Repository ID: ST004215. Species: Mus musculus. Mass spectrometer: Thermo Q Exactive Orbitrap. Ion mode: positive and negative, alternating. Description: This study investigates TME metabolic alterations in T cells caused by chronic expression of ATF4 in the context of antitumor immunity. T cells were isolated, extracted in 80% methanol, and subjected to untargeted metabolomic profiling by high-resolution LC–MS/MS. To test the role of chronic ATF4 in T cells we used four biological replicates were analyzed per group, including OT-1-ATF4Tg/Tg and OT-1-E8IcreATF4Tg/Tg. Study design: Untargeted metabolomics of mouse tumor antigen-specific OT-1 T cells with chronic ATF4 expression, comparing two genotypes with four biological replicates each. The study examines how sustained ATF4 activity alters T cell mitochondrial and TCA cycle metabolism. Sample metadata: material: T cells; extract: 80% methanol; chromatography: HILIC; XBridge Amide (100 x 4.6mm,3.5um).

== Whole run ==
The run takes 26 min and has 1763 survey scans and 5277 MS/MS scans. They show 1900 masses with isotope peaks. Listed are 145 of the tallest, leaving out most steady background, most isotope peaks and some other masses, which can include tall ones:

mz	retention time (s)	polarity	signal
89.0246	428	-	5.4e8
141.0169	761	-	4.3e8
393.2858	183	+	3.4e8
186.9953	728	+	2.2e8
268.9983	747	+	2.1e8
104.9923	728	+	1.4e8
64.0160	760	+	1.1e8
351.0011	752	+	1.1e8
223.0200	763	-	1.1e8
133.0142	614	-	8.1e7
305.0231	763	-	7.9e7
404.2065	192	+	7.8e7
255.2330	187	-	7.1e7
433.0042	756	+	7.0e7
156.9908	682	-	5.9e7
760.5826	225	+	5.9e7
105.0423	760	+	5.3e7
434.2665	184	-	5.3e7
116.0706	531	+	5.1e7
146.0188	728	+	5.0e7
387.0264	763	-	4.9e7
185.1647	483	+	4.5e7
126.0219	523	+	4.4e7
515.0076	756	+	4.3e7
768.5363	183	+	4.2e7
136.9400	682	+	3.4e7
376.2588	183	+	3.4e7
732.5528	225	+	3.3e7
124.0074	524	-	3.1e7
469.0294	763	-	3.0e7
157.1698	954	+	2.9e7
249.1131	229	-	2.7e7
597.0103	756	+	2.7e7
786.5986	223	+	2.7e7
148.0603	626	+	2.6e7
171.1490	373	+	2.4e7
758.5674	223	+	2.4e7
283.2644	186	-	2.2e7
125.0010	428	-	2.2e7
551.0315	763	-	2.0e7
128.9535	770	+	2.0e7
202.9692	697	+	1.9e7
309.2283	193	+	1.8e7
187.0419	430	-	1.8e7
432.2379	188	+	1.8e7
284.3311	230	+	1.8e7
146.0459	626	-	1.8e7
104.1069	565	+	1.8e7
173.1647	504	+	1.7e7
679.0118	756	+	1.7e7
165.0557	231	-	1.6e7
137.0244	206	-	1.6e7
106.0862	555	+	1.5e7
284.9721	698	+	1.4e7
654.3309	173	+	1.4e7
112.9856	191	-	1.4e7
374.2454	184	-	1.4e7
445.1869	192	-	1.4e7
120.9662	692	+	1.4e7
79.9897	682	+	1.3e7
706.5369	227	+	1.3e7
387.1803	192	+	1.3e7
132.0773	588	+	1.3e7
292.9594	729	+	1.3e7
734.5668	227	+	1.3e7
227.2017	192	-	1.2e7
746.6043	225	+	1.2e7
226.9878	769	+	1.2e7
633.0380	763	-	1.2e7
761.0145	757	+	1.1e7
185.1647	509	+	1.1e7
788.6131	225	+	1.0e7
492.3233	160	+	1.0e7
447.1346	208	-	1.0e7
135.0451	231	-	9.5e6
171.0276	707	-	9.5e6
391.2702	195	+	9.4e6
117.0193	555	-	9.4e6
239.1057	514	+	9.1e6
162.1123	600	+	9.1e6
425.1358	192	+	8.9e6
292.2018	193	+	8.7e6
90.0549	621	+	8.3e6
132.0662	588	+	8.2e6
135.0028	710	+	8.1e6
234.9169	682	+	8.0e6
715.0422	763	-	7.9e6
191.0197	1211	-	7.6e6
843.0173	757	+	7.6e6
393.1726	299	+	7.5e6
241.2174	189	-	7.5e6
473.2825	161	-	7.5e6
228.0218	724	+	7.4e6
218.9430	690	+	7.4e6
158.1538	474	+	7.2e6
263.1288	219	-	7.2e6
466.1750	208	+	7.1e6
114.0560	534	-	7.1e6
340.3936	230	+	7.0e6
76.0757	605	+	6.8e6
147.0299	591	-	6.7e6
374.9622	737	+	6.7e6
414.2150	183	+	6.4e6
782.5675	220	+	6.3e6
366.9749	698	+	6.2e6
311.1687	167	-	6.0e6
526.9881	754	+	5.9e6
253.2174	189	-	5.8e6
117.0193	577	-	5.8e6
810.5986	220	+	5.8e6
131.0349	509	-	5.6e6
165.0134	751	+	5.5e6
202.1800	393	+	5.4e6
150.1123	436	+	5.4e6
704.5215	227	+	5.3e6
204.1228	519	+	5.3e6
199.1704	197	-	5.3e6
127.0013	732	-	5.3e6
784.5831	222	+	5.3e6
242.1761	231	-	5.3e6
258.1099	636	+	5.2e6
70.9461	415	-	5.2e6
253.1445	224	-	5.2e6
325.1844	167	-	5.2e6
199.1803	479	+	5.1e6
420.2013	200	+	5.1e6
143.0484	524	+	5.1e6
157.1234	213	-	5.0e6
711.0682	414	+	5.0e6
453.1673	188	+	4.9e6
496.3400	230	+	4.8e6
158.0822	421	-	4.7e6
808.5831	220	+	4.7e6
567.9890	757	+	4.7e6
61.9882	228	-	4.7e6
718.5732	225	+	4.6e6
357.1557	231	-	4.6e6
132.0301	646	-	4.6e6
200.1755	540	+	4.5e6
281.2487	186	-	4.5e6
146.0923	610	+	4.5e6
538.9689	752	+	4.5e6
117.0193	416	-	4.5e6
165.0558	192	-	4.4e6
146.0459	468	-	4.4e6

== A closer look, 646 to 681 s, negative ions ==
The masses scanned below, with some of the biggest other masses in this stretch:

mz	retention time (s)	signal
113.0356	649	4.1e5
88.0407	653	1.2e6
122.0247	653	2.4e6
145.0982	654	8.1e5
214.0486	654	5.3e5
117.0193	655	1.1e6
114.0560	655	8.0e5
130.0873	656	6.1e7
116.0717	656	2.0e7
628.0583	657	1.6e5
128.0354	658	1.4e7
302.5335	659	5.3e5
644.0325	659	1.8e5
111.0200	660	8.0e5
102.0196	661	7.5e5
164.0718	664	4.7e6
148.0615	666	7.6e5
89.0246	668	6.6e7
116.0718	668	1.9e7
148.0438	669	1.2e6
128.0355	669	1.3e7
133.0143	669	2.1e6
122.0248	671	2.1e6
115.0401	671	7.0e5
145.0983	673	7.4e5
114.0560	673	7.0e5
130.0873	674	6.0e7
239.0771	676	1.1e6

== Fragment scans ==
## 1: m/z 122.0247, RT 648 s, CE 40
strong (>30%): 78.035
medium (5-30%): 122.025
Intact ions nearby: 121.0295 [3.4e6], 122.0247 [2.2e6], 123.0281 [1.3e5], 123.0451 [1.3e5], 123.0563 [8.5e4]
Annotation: Likely formula C6H5NO2 ([M-H]-, ion C6H4NO2-). A better scan would help confirm this. Confidence 0.90.
Structure candidates for C6H5NO2 [M-H]-, most likely first:
- 0.32 nicotinic acid, O=C(O)c1cccnc1
- 0.03 Isonicotinic acid, O=C(O)c1ccncc1
- 0.65 something else
Assigned peaks:
- 78.035 C5H4N-
- 122.025 C6H4NO2- precursor

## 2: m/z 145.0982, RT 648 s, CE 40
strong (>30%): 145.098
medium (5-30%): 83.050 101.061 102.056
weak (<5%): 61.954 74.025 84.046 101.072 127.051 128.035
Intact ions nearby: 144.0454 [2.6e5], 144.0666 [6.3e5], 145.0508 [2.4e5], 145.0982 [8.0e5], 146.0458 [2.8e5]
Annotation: Likely formula C6H14N2O2 ([M-H]-, ion C6H13N2O2-). Confidence 0.92. Class: Carboxylic acids and derivatives.
Assigned peaks:
- 74.025 C2H4NO2-
- 83.050 C5H7O-
- 84.046 C4H6NO-
- 101.061 C5H9O2-
- 101.072 C4H9N2O-
- 102.056 C4H8NO2-
- 145.098 C6H13N2O2- precursor

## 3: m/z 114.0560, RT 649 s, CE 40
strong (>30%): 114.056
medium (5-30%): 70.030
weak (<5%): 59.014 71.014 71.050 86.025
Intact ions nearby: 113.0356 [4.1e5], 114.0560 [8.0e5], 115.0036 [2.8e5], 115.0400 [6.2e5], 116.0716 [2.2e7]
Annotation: Likely formula C5H9NO2 ([M-H]-, ion C5H8NO2-). Confidence 0.97.
Assigned peaks:
- 59.014 C2H3O2-
- 70.030 C3H4NO-
- 71.014 C3H3O2-
- 71.050 C4H7O-
- 86.025 C3H4NO2-
- 114.056 C5H8NO2- precursor

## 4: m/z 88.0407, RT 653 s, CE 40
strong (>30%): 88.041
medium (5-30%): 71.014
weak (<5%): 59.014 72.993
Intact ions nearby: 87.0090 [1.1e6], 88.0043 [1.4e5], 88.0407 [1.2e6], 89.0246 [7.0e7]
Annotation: Likely formula C3H7NO2 ([M-H]-, ion C3H6NO2-). Confidence 0.79.
Structure candidates for C3H7NO2 [M-H]-, most likely first:
- 0.21 Alanine, CC(N)C(=O)O
- 0.07 beta-Alanine, NCCC(=O)O
- 0.72 something else
Assigned peaks:
- 59.014 C2H3O2-
- 71.014 C3H3O2-
- 88.041 C3H6NO2- precursor

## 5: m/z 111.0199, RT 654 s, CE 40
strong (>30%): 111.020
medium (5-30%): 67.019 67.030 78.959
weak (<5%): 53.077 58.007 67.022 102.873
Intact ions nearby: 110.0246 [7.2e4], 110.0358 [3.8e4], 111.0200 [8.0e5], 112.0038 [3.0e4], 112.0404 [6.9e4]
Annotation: Ion formula probably C4H3N2O2-.

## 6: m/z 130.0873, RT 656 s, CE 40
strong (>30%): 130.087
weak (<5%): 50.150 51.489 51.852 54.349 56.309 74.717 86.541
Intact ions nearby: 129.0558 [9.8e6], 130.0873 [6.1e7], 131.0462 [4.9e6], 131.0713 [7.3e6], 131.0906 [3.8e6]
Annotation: Ion formula C6H12NO2-; adduct and structure open. A better scan would help confirm this.

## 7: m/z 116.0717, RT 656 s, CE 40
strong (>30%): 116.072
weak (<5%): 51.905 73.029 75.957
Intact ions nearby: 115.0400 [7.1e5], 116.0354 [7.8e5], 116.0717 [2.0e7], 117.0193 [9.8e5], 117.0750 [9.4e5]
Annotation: Ion formula C5H10NO2-; adduct and structure open.

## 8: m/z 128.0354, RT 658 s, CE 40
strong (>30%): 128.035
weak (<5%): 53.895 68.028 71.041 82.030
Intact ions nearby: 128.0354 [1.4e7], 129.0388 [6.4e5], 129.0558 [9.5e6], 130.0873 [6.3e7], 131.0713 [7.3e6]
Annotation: Ion formula C5H6NO3-; adduct and structure open. Confidence 0.92.
Assigned peaks:
- 82.030 C4H4NO-
- 128.035 C5H6NO3- precursor

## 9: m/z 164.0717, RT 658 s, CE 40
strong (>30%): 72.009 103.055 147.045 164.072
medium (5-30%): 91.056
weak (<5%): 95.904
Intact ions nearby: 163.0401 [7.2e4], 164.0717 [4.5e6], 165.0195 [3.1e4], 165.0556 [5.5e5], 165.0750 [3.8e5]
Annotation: [M-H]- of C9H11NO2, probably Phenylalanine, NC(Cc1ccccc1)C(=O)O. Confidence 0.74. Class: Carboxylic acids and derivatives.
Structure candidates for C9H11NO2 [M-H]-, most likely first:
- 0.74 Phenylalanine, NC(Cc1ccccc1)C(=O)O
- 0.26 something else
Assigned peaks:
- 72.009 C2H2NO2-
- 91.056 C7H7- (piece *Cc1ccccc1)
- 103.055 C8H7-
- 147.045 C9H7O2-
- 164.072 C9H10NO2- precursor

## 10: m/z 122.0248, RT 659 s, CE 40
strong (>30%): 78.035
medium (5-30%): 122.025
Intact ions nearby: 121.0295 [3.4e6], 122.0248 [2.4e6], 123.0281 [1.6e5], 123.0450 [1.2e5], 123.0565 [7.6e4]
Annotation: Likely formula C6H5NO2 ([M-H]-, ion C6H4NO2-). Confidence 0.99.
Structure candidates for C6H5NO2 [M-H]-, most likely first:
- 0.26 nicotinic acid, O=C(O)c1cccnc1
- 0.08 Isonicotinic acid, O=C(O)c1ccncc1
- 0.66 something else
Assigned peaks:
- 78.035 C5H4N-
- 122.025 C6H4NO2- precursor

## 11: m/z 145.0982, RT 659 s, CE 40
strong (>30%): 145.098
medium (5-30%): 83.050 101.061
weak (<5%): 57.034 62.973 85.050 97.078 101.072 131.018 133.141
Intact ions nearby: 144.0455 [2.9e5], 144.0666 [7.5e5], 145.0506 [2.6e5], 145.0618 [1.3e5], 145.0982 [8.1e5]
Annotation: Likely formula C6H14N2O2 ([M-H]-, ion C6H13N2O2-). Confidence 0.92.
Assigned peaks:
- 57.034 C3H5O-
- 83.050 C5H7O-
- 97.078 C5H9N2-
- 101.061 C5H9O2-
- 101.072 C4H9N2O-
- 145.098 C6H13N2O2- precursor

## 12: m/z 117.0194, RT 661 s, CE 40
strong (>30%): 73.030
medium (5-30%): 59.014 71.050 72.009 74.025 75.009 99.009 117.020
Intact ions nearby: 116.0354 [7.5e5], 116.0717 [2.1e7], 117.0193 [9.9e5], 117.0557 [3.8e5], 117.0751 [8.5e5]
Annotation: [M-H]- of C4H6O4, probably Succinic acid, O=C(O)CCC(=O)O. Confidence 0.77. The spectrum may be mixed.
Structure candidates for C4H6O4 [M-H]-, most likely first:
- 0.77 Succinic acid, O=C(O)CCC(=O)O
- 0.23 something else
Assigned peaks:
- 59.014 C2H3O2- acetate or sugar cross-ring ion
- 73.030 C3H5O2-
- 75.009 C2H3O3-
- 99.009 C4H3O3-
- 117.020 C4H5O4- precursor

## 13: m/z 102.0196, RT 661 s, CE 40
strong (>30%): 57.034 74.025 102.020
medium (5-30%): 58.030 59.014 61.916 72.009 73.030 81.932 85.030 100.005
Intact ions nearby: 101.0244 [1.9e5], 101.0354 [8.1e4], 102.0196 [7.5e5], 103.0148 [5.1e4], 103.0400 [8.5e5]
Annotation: Ion formula C3H4NO3-; adduct and structure open. May be an in-source fragment.

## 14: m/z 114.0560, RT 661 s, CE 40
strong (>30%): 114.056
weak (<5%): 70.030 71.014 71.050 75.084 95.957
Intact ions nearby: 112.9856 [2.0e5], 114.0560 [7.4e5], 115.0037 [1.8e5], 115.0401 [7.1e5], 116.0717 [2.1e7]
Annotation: Likely formula C5H9NO2 ([M-H]-, ion C5H8NO2-). Confidence 0.72.
Assigned peaks:
- 70.030 C3H4NO-
- 71.014 C3H3O2-
- 71.050 C4H7O-
- 114.056 C5H8NO2- precursor

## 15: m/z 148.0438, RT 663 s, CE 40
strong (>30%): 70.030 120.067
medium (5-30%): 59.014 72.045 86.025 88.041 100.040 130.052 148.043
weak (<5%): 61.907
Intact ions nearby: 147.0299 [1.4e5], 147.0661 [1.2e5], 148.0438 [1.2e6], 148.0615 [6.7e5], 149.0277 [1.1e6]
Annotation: Ion formula C5H10NO2S-; adduct and structure open. Confidence 0.94. Class: Carboxylic acids and derivatives.
Assigned peaks:
- 59.014 C2H3O2-
- 70.030 C3H4NO-
- 72.045 C3H6NO-
- 86.025 C3H4NO2-
- 88.041 C3H6NO2-
- 100.040 C4H6NO2-
- 148.043 C5H10NO2S- precursor

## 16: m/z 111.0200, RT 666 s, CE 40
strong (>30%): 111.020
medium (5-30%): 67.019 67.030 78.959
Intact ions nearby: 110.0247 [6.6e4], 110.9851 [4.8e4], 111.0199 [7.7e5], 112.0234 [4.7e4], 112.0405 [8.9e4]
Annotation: Ion formula C4H3N2O2-; adduct and structure open.

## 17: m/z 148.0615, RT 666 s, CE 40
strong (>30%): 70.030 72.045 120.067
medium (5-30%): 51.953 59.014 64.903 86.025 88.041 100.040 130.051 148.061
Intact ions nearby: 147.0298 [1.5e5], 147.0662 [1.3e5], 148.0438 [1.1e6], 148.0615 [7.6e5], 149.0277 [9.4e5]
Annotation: Ion formula C5H10NO4-; adduct and structure open. Confidence 1.00.
Assigned peaks:
- 59.014 C2H3O2-
- 70.030 C3H4NO-
- 72.045 C3H6NO-
- 86.025 C3H4NO2-
- 88.041 C3H6NO2-
- 100.040 C4H6NO2-
- 120.067 C4H10NO3-
- 130.051 C5H8NO3-
- 148.061 C5H10NO4- precursor

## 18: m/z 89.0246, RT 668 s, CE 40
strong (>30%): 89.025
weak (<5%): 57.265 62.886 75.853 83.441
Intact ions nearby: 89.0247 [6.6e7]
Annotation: Ion formula C3H5O3-; adduct and structure open. May be an in-source fragment.

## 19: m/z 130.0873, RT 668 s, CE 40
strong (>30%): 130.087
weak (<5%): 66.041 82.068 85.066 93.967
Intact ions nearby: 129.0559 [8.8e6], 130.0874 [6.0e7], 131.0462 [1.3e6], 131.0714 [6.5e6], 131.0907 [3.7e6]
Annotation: Ion formula probably C6H12NO2-.

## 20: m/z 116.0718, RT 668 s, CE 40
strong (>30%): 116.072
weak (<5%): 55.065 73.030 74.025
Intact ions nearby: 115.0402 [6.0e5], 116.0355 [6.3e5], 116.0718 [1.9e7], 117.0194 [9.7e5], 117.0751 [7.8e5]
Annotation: Ion formula C5H10NO2-; adduct and structure open. Confidence 1.00.
Assigned peaks:
- 73.030 C3H5O2-
- 74.025 C2H4NO2-
- 116.072 C5H10NO2- precursor

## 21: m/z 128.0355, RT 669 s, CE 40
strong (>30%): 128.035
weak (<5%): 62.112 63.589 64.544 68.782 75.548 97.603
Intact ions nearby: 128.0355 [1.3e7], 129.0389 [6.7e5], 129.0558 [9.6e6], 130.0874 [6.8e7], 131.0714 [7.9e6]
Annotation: Ion formula probably C5H6NO3-. A better scan would help confirm this.

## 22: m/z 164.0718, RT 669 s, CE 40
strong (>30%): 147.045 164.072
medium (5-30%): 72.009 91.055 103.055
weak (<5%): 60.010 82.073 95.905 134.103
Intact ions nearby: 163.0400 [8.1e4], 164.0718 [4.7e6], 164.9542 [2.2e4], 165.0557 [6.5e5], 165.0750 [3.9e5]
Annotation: [M-H]- of C9H11NO2, probably Phenylalanine, NC(Cc1ccccc1)C(=O)O. Confidence 0.74. Class: Carboxylic acids and derivatives.
Structure candidates for C9H11NO2 [M-H]-, most likely first:
- 0.74 Phenylalanine, NC(Cc1ccccc1)C(=O)O
- 0.26 something else
Assigned peaks:
- 72.009 C2H2NO2-
- 91.055 C7H7- (piece *Cc1ccccc1)
- 103.055 C8H7-
- 147.045 C9H7O2-
- 164.072 C9H10NO2- precursor

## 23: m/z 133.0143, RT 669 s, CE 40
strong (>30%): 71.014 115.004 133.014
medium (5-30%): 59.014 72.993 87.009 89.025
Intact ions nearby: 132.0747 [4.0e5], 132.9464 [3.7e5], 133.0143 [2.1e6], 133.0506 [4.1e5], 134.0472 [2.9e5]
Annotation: Ion formula C4H5O5-; adduct and structure open. Confidence 1.00. Class: Hydroxy acids and derivatives.
Assigned peaks:
- 59.014 C2H3O2-
- 71.014 C3H3O2-
- 72.993 C2HO3-
- 87.009 C3H3O3-
- 89.025 C3H5O3-
- 115.004 C4H3O4-
- 133.014 C4H5O5- precursor

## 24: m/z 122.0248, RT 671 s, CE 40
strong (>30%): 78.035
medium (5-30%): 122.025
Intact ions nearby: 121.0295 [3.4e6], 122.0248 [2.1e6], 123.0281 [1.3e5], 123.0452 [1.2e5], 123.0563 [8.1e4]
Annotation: Likely formula C6H5NO2 ([M-H]-, ion C6H4NO2-). A better scan would help confirm this. Confidence 0.92.
Structure candidates for C6H5NO2 [M-H]-, most likely first:
- 0.32 nicotinic acid, O=C(O)c1cccnc1
- 0.09 Isonicotinic acid, O=C(O)c1ccncc1
- 0.59 something else
Assigned peaks:
- 78.035 C5H4N-
- 122.025 C6H4NO2- precursor

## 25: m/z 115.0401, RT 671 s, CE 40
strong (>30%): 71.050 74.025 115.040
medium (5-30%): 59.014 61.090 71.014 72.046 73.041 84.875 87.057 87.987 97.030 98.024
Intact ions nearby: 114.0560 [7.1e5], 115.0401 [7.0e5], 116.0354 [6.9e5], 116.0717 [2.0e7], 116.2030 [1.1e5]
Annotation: Likely formula C5H8O3 ([M-H]-, ion C5H7O3-).

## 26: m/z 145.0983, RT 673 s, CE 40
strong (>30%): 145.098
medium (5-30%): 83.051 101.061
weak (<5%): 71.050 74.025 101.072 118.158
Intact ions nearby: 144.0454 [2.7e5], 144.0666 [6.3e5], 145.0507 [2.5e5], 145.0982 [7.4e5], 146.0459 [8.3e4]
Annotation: Likely formula C6H14N2O2 ([M-H]-, ion C6H13N2O2-). Confidence 0.96. Class: Carboxylic acids and derivatives.
Assigned peaks:
- 71.050 C4H7O-
- 74.025 C2H4NO2-
- 83.051 C5H7O-
- 101.061 C5H9O2-
- 101.072 C4H9N2O-
- 145.098 C6H13N2O2- precursor

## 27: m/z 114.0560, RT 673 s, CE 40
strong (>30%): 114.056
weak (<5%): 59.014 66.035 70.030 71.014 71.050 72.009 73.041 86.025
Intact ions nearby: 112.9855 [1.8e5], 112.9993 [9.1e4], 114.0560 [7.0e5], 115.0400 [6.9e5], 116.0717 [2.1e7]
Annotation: Likely formula C5H9NO2 ([M-H]-, ion C5H8NO2-). Confidence 0.97.
Structure candidates for C5H9NO2 [M-H]-, most likely first:
- 0.18 Proline, O=C(O)C1CCCN1
- 0.09 3-ethylaziridine-2-carboxylic acid, CCC1NC1C(=O)O
- 0.03 N-Allylglycine, C=CCNCC(=O)O
- 0.70 something else
Assigned peaks:
- 59.014 C2H3O2-
- 66.035 C4H4N-
- 70.030 C3H4NO-
- 71.014 C3H3O2-
- 71.050 C4H7O-
- 72.009 C2H2NO2-
- 86.025 C3H4NO2-
- 114.056 C5H8NO2- precursor

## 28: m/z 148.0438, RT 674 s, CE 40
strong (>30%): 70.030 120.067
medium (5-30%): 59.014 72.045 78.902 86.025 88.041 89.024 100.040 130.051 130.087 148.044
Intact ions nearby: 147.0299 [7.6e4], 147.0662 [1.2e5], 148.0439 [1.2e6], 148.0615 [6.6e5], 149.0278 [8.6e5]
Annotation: Ion formula C5H10NO2S-; adduct and structure open. Confidence 0.94.
Assigned peaks:
- 59.014 C2H3O2-
- 70.030 C3H4NO-
- 72.045 C3H6NO-
- 86.025 C3H4NO2-
- 88.041 C3H6NO2-
- 100.040 C4H6NO2-
- 148.044 C5H10NO2S- precursor

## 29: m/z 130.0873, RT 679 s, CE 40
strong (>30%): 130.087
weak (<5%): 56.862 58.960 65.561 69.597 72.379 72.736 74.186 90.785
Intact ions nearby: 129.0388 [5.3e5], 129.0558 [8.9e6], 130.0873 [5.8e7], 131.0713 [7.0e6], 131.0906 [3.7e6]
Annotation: Ion formula C6H12NO2-; adduct and structure open. A better scan would help confirm this.

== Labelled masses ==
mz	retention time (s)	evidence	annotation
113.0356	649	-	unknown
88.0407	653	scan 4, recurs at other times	probably C3H7NO2 [M-H]- (perhaps background, or a peak's tail)
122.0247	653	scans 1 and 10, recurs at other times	probably C6H5NO2 [M-H]- (perhaps background, or a peak's tail)
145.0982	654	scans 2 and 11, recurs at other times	probably C6H14N2O2 [M-H]- (perhaps background, or a peak's tail)
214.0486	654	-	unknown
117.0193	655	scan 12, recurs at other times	likely Succinic acid, C4H6O4 [M-H]- (the spectrum may be mixed) (perhaps background, or a peak's tail)
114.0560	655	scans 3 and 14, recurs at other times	probably C5H9NO2 [M-H]- (perhaps background, or a peak's tail)
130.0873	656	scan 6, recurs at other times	probably C6H12NO2- (perhaps background, or a peak's tail)
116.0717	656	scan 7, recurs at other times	probably C5H10NO2- (perhaps background, or a peak's tail)
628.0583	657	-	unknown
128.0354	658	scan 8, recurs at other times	C5H6NO3- (perhaps background, or a peak's tail)
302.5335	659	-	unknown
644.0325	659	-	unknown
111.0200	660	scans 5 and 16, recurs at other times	tentatively C4H3N2O2- (perhaps background, or a peak's tail)
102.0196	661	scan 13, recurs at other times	probably C3H4NO3- (perhaps background, or a peak's tail)
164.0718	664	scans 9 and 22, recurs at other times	likely Phenylalanine, C9H11NO2 [M-H]- (perhaps background, or a peak's tail)
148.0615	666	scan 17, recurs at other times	C5H10NO4- (perhaps background, or a peak's tail)
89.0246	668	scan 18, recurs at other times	probably C3H5O3- (perhaps background, or a peak's tail)
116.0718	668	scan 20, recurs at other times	C5H10NO2- (perhaps background, or a peak's tail)
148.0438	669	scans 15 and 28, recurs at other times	C5H10NO2S- (perhaps background, or a peak's tail)
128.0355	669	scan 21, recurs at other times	tentatively C5H6NO3- (perhaps background, or a peak's tail)
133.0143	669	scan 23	C4H5O5-
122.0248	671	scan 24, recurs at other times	probably C6H5NO2 [M-H]- (perhaps background, or a peak's tail)
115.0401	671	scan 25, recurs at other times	probably C5H8O3 [M-H]- (perhaps background, or a peak's tail)
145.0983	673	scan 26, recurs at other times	probably C6H14N2O2 [M-H]- (perhaps background, or a peak's tail)
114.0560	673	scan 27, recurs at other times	probably C5H9NO2 [M-H]- (perhaps background, or a peak's tail)
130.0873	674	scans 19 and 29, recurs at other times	tentatively C6H12NO2- (perhaps background, or a peak's tail)
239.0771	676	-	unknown